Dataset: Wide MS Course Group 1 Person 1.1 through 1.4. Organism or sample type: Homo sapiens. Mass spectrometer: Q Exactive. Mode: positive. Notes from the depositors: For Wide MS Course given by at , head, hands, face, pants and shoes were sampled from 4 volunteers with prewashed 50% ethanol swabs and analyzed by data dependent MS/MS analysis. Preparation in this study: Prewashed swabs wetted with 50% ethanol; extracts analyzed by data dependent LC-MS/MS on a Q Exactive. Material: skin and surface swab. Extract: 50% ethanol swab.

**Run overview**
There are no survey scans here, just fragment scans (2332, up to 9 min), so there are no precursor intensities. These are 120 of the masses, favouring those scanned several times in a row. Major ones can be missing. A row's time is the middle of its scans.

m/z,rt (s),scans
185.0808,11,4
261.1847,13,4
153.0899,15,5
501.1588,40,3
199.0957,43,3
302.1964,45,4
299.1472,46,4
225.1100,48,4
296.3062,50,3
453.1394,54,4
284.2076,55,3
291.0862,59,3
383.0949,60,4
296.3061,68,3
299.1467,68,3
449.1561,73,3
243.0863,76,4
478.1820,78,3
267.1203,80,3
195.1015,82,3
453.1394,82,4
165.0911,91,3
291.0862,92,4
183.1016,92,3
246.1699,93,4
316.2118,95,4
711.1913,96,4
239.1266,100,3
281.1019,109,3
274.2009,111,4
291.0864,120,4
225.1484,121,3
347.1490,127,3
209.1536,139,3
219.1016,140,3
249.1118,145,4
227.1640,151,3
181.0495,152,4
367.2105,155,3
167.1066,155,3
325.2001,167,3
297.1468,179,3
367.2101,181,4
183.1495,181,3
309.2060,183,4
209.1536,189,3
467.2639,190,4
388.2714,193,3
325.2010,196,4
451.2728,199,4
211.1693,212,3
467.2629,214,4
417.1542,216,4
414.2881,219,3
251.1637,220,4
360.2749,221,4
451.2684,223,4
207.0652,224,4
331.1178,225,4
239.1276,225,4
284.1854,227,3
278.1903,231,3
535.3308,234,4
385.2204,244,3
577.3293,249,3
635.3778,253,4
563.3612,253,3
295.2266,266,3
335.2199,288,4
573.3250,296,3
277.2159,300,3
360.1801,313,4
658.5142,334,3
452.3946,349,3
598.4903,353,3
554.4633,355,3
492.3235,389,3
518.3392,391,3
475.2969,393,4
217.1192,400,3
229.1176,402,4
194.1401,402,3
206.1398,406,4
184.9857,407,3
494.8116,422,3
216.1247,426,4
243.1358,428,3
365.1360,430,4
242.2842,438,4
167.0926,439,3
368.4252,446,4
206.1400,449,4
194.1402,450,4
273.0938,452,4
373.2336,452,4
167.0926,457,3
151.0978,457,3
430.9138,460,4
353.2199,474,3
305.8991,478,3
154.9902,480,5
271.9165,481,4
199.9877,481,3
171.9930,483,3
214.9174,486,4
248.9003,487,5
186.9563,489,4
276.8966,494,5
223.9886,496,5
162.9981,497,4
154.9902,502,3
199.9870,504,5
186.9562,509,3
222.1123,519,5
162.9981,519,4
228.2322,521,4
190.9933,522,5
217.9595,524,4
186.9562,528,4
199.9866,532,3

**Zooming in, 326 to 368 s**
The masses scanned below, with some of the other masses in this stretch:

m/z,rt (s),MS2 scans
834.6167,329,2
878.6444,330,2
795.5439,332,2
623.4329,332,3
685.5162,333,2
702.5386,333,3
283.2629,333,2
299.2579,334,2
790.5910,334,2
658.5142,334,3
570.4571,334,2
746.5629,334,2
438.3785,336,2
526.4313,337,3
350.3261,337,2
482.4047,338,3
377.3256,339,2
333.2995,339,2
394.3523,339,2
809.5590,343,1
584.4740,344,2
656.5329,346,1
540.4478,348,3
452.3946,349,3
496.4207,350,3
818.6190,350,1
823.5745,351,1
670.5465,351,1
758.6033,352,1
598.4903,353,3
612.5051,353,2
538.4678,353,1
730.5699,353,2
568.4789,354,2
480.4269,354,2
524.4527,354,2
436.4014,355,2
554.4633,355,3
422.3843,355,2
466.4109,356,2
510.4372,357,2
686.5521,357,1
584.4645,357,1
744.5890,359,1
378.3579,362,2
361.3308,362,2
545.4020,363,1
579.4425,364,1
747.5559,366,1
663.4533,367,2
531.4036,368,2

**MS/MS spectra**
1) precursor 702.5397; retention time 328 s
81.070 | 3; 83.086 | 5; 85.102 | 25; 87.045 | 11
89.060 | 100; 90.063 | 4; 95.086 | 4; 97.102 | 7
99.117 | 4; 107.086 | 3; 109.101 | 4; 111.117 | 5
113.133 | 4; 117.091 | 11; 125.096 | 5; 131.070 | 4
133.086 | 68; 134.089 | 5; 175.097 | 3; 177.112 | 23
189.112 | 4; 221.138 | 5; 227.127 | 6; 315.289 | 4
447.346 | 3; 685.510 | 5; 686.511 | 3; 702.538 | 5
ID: C35H76NO12+; most likely C35H72O12 as [M+NH4]+. No structure assigned.
Peak assignments: 83.086 C6H11+; 85.102 C6H13+; 87.045 C4H7O2+; 89.060 C4H9O2+; 97.102 C7H13+; 109.101 C8H13+; 111.117 C8H15+; 113.133 C8H17+; 117.091 C6H13O2+; 133.086 C6H13O3+; 177.112 C8H17O4+; 189.112 C9H17O4+; 221.138 C10H21O5+; 227.127 C12H19O4+; 315.289 C19H39O3+; 685.510 C35H73O12+; 702.538 C35H76NO12+ precursor
Candidates for C35H72O12 [M+NH4]+, with the chance of each: CCCCCCCCCCCCCOCCOCCOCCOCCOCCOCCOCCOCCOCCOCCOCCO: 0.47; CC(C)CCCCCCCCCCOCCOCCOCCOCCOCCOCCOCCOCCOCCOCCOCCO: 0.04; other: 0.49

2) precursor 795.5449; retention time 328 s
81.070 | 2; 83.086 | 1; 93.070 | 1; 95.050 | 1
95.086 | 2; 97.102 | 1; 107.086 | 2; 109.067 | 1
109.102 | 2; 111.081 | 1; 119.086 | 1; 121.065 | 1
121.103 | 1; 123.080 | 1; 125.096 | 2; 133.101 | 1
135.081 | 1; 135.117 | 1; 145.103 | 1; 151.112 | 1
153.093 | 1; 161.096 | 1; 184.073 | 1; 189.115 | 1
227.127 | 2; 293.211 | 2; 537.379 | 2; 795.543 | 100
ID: By mass alone: 151.112 C10H15O+, 135.117 C10H15+, 133.101 C10H13+, 121.065 C8H9O+, 119.086 C9H11+, 111.081 C7H11O+, 109.102 C8H13+, 107.086 C8H11+, 97.102 C7H13+, 95.086 C7H11+, 95.050 C6H7O+, 93.070 C7H9+, 83.086 C6H11+, 81.070 C6H9+.

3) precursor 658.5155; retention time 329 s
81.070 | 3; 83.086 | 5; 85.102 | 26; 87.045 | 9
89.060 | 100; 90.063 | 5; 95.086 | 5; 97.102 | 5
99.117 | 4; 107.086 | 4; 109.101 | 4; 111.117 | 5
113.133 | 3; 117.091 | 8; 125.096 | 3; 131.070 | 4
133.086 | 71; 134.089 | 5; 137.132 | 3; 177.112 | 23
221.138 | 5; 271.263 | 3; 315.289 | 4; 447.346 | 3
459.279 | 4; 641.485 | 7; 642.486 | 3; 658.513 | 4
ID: By mass alone: 133.086 C6H13O3+, 117.091 C6H13O2+, 111.117 C8H15+, 89.060 C4H9O2+, 87.045 C4H7O2+, 85.102 C6H13+.

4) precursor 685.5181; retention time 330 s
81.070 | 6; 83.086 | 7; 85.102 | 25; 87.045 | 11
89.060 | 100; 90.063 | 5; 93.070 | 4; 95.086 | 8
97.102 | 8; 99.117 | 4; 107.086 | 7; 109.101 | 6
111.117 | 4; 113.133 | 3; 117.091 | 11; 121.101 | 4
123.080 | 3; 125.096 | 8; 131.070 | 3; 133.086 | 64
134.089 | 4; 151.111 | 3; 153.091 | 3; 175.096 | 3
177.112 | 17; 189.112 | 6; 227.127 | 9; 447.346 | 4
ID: Best ion formula, uncertain: C34H73N2O11+. This ion alone may not settle the call.
Peak assignments: 81.070 C6H9+; 83.086 C6H11+; 85.102 C6H13+; 87.045 C4H7O2+; 89.060 C4H9O2+; 95.086 C7H11+; 97.102 C7H13+; 99.117 C7H15+; 107.086 C8H11+; 109.101 C8H13+; 117.091 C6H13O2+; 133.086 C6H13O3+; 177.112 C8H17O4+; 189.112 C9H17O4+; 227.127 C12H19O4+

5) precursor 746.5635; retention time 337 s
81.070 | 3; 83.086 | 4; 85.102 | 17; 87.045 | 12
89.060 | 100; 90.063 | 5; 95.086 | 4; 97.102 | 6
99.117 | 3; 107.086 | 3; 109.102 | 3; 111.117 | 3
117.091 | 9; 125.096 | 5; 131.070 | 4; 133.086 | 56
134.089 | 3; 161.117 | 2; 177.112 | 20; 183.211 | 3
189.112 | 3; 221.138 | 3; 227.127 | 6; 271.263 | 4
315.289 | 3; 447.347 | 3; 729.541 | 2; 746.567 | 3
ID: [M+NH4]+ of C37H76O13; a weak lead is CCCCCCCCCCCCCOCCOCCOCCOCCOCCOCCOCCOCCOCCOCCOCCOCCO or something close to it.
Peak assignments: 85.102 C6H13+; 87.045 C4H7O2+; 89.060 C4H9O2+; 97.102 C7H13+; 117.091 C6H13O2+; 133.086 C6H13O3+; 177.112 C8H17O4+; 227.127 C12H19O4+; 746.567 C37H80NO13+ precursor
Candidates for C37H76O13 [M+NH4]+, with the chance of each: CCCCCCCCCCCCCOCCOCCOCCOCCOCCOCCOCCOCCOCCOCCOCCOCCO: 0.37; CC(C)CCCCCCCCCCOCCOCCOCCOCCOCCOCCOCCOCCOCCOCCOCCOCCO: 0.04; other: 0.59

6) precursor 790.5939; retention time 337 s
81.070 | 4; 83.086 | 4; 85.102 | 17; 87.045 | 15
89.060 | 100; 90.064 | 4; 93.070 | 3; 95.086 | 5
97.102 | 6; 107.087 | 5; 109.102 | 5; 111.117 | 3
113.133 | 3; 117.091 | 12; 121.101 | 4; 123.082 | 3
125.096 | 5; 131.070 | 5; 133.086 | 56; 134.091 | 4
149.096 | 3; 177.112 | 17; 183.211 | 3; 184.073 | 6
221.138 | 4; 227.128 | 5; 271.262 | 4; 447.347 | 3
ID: C39H84NO14+; most likely C39H80O14 as [M+NH4]+. No structure assigned.
Peak assignments: 81.070 C6H9+; 83.086 C6H11+; 85.102 C6H13+; 87.045 C4H7O2+; 89.060 C4H9O2+; 95.086 C7H11+; 97.102 C7H13+; 109.102 C8H13+; 117.091 C6H13O2+; 131.070 C6H11O3+; 133.086 C6H13O3+; 177.112 C8H17O4+; 221.138 C10H21O5+; 227.128 C12H19O4+
Candidates for C39H80O14 [M+NH4]+, with the chance of each: CCCCCCCCCCCCCOCCOCCOCCOCCOCCOCCOCCOCCOCCOCCOCCOCCOCCO: 0.45; CC(C)CCCCCCCCCCOCCOCCOCCOCCOCCOCCOCCOCCOCCOCCOCCOCCOCCO: 0.05; other: 0.50

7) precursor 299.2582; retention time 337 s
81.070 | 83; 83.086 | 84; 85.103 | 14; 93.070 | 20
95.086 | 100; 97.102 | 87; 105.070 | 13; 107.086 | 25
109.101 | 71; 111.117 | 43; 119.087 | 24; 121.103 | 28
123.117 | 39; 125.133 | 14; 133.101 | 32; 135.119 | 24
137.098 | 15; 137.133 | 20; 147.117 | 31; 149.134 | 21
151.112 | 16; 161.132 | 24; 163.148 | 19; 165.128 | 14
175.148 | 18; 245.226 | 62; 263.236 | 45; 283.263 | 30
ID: C18H35O3+; most likely C18H34O3 as [M+H]+. No structure assigned.
Peak assignments: 81.070 C6H9+; 83.086 C6H11+; 93.070 C7H9+; 95.086 C7H11+; 97.102 C7H13+; 105.070 C8H9+; 107.086 C8H11+; 109.101 C8H13+; 111.117 C8H15+; 123.117 C9H15+; 125.133 C9H17+; 133.101 C10H13+; 137.133 C10H17+; 147.117 C11H15+; 151.112 C10H15O+; 161.132 C12H17+; 163.148 C12H19+; 245.226 C18H29+; 263.236 C18H31O+
Candidates for C18H34O3 [M+H]+, with the chance of each: FA 18:1+1O, CCCCCCCCC1OC1CCCCCCCC(=O)O: 0.31; 10-Oxooctadecanoic acid, CCCCCCCCC(=O)CCCCCCCCC(=O)O: 0.05; 12-Oxooctadecanoic acid, CCCCCCC(=O)CCCCCCCCCCC(=O)O: 0.04; other: 0.60

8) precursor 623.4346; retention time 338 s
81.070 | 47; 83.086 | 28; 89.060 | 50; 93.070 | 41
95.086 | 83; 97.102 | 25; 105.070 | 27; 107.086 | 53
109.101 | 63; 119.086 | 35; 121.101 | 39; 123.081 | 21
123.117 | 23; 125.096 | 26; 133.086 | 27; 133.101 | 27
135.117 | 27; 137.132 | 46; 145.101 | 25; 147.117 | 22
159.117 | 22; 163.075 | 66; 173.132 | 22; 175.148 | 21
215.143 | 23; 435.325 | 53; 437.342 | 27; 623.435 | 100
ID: By mass alone: 173.132 C13H17+, 159.117 C12H15+, 147.117 C11H15+, 145.101 C11H13+, 137.132 C10H17+, 135.117 C10H15+, 133.101 C10H13+, 133.086 C6H13O3+, 123.117 C9H15+, 119.086 C9H11+, 109.101 C8H13+, 107.086 C8H11+, 105.070 C8H9+, 97.102 C7H13+, 95.086 C7H11+, 93.070 C7H9+, 89.060 C4H9O2+, 83.086 C6H11+, 81.070 C6H9+.

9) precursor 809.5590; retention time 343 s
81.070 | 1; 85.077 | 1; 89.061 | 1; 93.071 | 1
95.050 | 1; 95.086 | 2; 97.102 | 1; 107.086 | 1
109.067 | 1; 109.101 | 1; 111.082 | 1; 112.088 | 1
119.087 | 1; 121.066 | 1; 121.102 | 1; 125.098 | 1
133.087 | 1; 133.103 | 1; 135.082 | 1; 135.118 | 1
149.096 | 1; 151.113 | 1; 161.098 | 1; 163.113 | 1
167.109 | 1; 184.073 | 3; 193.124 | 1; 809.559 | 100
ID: By mass alone: 109.101 C8H13+, 107.086 C8H11+, 95.086 C7H11+, 81.070 C6H9+.

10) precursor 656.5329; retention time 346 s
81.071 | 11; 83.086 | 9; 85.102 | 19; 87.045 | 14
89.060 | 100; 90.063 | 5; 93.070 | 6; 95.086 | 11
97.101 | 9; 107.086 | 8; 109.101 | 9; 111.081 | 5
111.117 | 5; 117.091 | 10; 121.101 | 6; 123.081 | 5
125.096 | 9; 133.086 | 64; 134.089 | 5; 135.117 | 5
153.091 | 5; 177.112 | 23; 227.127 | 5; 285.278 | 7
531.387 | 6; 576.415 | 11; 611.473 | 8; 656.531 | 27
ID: C34H74NO10+; most likely C34H70O10 as [M+NH4]+. No structure assigned.
Peak assignments: 81.071 C6H9+; 83.086 C6H11+; 85.102 C6H13+; 87.045 C4H7O2+; 93.070 C7H9+; 95.086 C7H11+; 97.101 C7H13+; 107.086 C8H11+; 109.101 C8H13+; 111.081 C7H11O+; 111.117 C8H15+; 117.091 C6H13O2+; 135.117 C10H15+; 153.091 C9H13O2+; 227.127 C12H19O4+; 285.278 C18H37O2+; 611.473 C32H67O10+; 656.531 C34H74NO10+ precursor
Candidates for C34H70O10 [M+NH4]+, with the chance of each: CCCCCCCCCCCCCCCCOCCOCCOCCOCCOCCOCCOCCOCCOCCO: 0.46; other: 0.54

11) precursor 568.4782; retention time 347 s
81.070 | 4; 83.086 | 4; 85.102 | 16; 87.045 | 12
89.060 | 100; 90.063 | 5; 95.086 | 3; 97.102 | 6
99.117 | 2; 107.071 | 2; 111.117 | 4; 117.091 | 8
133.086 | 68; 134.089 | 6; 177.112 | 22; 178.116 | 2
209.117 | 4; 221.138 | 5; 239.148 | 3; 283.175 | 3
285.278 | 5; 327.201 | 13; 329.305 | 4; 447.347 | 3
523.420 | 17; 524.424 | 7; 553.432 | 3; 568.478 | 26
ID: [M+NH4]+ of C30H62O8; a weak lead is CCCCCCCCCCCCCCCCOCCOCCOCCOCCOCCOCCOCCO or something close to it. This scan alone may not settle the call.
Peak assignments: 81.070 C6H9+; 83.086 C6H11+; 85.102 C6H13+; 87.045 C4H7O2+; 97.102 C7H13+; 117.091 C6H13O2+; 209.117 C12H17O3+; 285.278 C18H37O2+; 327.201 C14H31O8+; 523.420 C28H59O8+; 568.478 C30H66NO8+ precursor

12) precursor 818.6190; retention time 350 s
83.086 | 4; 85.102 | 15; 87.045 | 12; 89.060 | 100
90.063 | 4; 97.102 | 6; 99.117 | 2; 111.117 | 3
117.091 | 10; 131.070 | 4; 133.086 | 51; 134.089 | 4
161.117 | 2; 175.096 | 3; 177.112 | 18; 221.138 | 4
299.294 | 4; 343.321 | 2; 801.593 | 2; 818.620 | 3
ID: [M+NH4]+ of C41H84O14; a weak lead is CCCCCCCCCCCCCCCOCCOCCOCCOCCOCCOCCOCCOCCOCCOCCOCCOCCOCCO or something close to it.
Peak assignments: 85.102 C6H13+; 87.045 C4H7O2+; 89.060 C4H9O2+; 97.102 C7H13+; 117.091 C6H13O2+; 133.086 C6H13O3+; 177.112 C8H17O4+; 299.294 C19H39O2+; 818.620 C41H88NO14+ precursor

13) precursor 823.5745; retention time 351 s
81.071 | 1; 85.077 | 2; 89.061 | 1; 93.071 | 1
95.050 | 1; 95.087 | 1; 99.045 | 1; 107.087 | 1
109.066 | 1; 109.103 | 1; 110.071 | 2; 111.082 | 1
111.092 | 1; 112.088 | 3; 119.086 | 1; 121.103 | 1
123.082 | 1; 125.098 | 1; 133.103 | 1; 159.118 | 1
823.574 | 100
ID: Appears at about the same time as scan 12, and together they fit one molecule, C41H84O14, as [M+NH4]+ there and [M+Na]+ here. So this ion is probably C41H84NaO14+.

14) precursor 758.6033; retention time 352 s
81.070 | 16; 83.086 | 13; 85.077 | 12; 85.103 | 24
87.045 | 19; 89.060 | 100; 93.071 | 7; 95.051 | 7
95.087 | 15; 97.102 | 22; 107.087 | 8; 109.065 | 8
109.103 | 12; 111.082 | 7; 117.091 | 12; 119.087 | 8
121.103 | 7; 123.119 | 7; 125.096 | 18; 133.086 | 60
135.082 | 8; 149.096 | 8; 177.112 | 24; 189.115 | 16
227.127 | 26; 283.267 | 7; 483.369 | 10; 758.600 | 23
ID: C39H84NO12+; most likely C39H80O12 as [M+NH4]+. No structure assigned.
Peak assignments: 81.070 C6H9+; 83.086 C6H11+; 87.045 C4H7O2+; 89.060 C4H9O2+; 97.102 C7H13+; 109.065 C7H9O+; 117.091 C6H13O2+; 133.086 C6H13O3+; 149.096 C10H13O+; 177.112 C8H17O4+; 189.115 C12H15NO+•; 227.127 C12H19O4+; 758.600 C39H84NO12+ precursor
Candidates for C39H80O12 [M+NH4]+, with the chance of each: CCCCCCCCCCCCOCC(C)OCC(C)OCC(C)OCC(C)OCC(C)OCCOCCOCCOCCOCCOCCO: 0.08; CCCCCCCCCCCCCCCCCOCCOCCOCCOCCOCCOCCOCCOCCOCCOCCOCCO: 0.04; other: 0.88

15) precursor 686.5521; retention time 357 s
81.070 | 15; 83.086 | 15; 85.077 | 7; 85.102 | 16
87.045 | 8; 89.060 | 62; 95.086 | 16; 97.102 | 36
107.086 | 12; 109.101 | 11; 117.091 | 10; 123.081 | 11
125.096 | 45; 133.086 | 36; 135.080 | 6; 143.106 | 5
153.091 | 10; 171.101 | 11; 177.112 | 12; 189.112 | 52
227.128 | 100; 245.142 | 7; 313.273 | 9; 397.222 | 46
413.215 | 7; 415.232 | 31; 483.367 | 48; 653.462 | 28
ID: By mass alone: 133.086 C6H13O3+, 117.091 C6H13O2+, 109.101 C8H13+, 107.086 C8H11+, 97.102 C7H13+, 95.086 C7H11+, 89.060 C4H9O2+, 87.045 C4H7O2+, 85.102 C6H13+, 85.077 C4H9N2+, 83.086 C6H11+, 81.070 C6H9+.

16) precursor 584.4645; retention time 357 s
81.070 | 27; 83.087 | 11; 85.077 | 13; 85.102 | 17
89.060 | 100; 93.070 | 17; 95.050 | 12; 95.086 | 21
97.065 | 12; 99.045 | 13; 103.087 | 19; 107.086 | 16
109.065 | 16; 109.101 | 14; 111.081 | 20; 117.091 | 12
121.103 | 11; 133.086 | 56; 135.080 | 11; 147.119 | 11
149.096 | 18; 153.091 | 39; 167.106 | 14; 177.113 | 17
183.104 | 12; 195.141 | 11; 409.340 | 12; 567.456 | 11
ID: By mass alone: 149.096 C10H13O+, 133.086 C6H13O3+, 117.091 C6H13O2+, 111.081 C7H11O+, 109.101 C8H13+, 109.065 C7H9O+, 107.086 C8H11+, 103.087 C4H11N2O+, 99.045 C5H7O2+, 97.065 C6H9O+, 95.086 C7H11+, 95.050 C6H7O+, 93.070 C7H9+, 89.060 C4H9O2+, 85.102 C6H13+, 81.070 C6H9+.

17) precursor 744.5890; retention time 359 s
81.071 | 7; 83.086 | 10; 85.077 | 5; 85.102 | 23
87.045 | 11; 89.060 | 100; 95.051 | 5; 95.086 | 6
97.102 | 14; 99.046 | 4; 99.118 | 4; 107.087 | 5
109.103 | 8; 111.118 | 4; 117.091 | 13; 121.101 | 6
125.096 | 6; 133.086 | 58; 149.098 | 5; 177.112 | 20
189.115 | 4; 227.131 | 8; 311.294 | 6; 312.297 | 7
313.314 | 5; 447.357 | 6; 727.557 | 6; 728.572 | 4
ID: By mass alone: 133.086 C6H13O3+, 117.091 C6H13O2+, 97.102 C7H13+, 95.086 C7H11+, 89.060 C4H9O2+, 85.102 C6H13+, 83.086 C6H11+.

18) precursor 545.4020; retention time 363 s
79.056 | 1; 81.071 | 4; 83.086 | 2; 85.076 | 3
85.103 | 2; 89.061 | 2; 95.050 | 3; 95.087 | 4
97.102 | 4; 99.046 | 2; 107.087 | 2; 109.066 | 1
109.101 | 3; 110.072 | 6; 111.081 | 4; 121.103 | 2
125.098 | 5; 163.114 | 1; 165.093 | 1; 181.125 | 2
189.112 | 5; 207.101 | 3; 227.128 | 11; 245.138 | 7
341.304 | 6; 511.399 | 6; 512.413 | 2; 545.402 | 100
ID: The ion is C28H58NaO8+. This ion alone may not settle the call.

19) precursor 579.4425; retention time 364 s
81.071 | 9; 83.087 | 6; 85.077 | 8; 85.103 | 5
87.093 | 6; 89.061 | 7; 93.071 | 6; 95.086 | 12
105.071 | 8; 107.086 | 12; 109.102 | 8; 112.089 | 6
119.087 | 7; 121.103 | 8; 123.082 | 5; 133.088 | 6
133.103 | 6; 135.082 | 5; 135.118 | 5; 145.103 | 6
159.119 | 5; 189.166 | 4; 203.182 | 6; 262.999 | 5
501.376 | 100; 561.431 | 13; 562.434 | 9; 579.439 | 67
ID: Mass differences fit H2O to 561.431. By mass alone: 109.102 C8H13+, 107.086 C8H11+, 95.086 C7H11+, 85.077 C4H9N2+.

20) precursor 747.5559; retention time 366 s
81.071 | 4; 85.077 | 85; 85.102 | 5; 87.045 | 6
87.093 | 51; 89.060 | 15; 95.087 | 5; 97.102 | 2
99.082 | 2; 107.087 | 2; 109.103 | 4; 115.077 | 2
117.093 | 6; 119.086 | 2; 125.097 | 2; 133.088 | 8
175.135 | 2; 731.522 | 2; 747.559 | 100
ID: By mass alone: 89.060 C4H9O2+, 85.077 C4H9N2+.

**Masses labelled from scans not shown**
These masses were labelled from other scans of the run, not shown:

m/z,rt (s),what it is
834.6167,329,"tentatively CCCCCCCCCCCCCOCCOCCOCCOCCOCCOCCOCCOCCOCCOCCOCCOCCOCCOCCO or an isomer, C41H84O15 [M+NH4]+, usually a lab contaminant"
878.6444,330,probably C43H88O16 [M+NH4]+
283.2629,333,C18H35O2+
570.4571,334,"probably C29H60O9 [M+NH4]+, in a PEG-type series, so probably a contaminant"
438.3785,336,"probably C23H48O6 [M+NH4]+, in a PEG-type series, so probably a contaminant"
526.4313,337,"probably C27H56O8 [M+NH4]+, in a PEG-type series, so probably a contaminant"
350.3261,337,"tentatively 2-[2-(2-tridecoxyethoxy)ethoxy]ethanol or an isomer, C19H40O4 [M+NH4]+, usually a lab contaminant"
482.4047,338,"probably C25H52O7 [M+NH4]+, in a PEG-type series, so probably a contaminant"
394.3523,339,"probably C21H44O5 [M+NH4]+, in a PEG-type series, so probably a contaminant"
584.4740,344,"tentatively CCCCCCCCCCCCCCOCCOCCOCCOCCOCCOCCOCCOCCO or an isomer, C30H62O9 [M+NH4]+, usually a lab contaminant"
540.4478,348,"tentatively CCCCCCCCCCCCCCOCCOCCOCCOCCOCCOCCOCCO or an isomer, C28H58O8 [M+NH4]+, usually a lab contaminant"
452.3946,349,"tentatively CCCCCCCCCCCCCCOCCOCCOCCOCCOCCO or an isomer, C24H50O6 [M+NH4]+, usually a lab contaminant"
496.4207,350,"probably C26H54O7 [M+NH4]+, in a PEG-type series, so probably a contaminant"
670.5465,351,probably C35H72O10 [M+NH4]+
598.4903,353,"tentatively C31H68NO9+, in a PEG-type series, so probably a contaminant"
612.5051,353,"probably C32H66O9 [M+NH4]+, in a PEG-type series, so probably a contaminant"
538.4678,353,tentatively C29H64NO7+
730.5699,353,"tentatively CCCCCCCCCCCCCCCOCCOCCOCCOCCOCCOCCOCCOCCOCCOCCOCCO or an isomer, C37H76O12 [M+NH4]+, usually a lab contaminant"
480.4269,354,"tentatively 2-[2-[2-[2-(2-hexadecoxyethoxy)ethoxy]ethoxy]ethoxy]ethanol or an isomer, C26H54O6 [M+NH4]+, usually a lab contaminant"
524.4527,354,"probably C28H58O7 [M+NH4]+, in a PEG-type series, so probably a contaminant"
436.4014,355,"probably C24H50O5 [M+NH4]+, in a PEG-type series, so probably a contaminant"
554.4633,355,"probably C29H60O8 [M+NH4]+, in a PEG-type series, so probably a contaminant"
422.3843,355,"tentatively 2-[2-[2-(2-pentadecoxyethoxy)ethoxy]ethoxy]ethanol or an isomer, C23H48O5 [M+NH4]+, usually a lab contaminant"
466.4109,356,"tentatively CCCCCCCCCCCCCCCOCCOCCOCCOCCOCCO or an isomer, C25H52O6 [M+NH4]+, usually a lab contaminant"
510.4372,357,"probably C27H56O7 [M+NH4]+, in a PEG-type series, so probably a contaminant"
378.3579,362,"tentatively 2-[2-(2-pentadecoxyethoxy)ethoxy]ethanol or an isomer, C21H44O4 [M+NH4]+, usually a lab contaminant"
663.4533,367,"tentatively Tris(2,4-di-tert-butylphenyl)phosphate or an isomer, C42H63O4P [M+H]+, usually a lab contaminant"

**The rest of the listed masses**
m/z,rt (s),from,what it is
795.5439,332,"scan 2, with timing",probably [M+Na]+ of the molecule that gives 790.5910 (C39H80O14)
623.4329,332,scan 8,not assigned
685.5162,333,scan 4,tentatively C34H73N2O11+
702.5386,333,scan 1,probably C35H72O12 [M+NH4]+
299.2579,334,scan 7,probably C18H34O3 [M+H]+
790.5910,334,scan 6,probably C39H80O14 [M+NH4]+
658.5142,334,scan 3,not assigned
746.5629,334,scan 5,"tentatively CCCCCCCCCCCCCOCCOCCOCCOCCOCCOCCOCCOCCOCCOCCOCCOCCO or an isomer, C37H76O13 [M+NH4]+, usually a lab contaminant"
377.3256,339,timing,"probably [M+H]+ of the molecule that gives 394.3523 (C21H44O5), in a PEG-type series, so probably a contaminant"
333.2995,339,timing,"probably [M+H]+ of the molecule that gives 350.3261 (tentatively 2-[2-(2-tridecoxyethoxy)ethoxy]ethanol or an isomer), usually a lab contaminant"
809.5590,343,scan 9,not assigned
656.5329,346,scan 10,"probably C34H70O10 [M+NH4]+, in a PEG-type series, so probably a contaminant"
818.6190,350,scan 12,"tentatively CCCCCCCCCCCCCCCOCCOCCOCCOCCOCCOCCOCCOCCOCCOCCOCCOCCOCCO or an isomer, C41H84O14 [M+NH4]+, usually a lab contaminant"
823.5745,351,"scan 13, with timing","probably [M+Na]+ of the molecule that gives 818.6190 (C41H84O14), usually a lab contaminant"
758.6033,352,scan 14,probably C39H80O12 [M+NH4]+
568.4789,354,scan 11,"tentatively CCCCCCCCCCCCCCCCOCCOCCOCCOCCOCCOCCOCCO or an isomer, C30H62O8 [M+NH4]+, usually a lab contaminant"
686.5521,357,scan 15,not assigned
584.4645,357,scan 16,not assigned
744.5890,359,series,"probably an ethoxylated polymer, in a series with steps of C2H4O"
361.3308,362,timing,"probably [M+H]+ of the molecule that gives 378.3579 (tentatively 2-[2-(2-pentadecoxyethoxy)ethoxy]ethanol or an isomer), usually a lab contaminant"
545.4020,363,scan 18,probably C28H58NaO8+
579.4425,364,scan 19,not assigned
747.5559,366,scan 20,not assigned
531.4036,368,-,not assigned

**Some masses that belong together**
- At 334 s, 2 masses probably come from one molecule, C39H80O14: 790.5910 [M+NH4]+ and 795.5439 [M+Na]+.
- At 337 s, 2 masses probably come from one molecule, tentatively 2-[2-(2-tridecoxyethoxy)ethoxy]ethanol or an isomer (C19H40O4), usually a lab contaminant: 350.3261 [M+NH4]+ and 333.2995 [M+H]+.
- At 339 s, 2 masses probably come from one molecule, C21H44O5, in a PEG-type series, so probably a contaminant: 394.3523 [M+NH4]+ and 377.3256 [M+H]+.
- At 350 s, 2 masses probably come from one molecule, tentatively CCCCCCCCCCCCCCCOCCOCCOCCOCCOCCOCCOCCOCCOCCOCCOCCOCCOCCO or an isomer (C41H84O14), usually a lab contaminant: 818.6190 [M+NH4]+ and 823.5745 [M+Na]+.
- At 362 s, 2 masses probably come from one molecule, tentatively 2-[2-(2-pentadecoxyethoxy)ethoxy]ethanol or an isomer (C21H44O4), usually a lab contaminant: 378.3579 [M+NH4]+ and 361.3308 [M+H]+.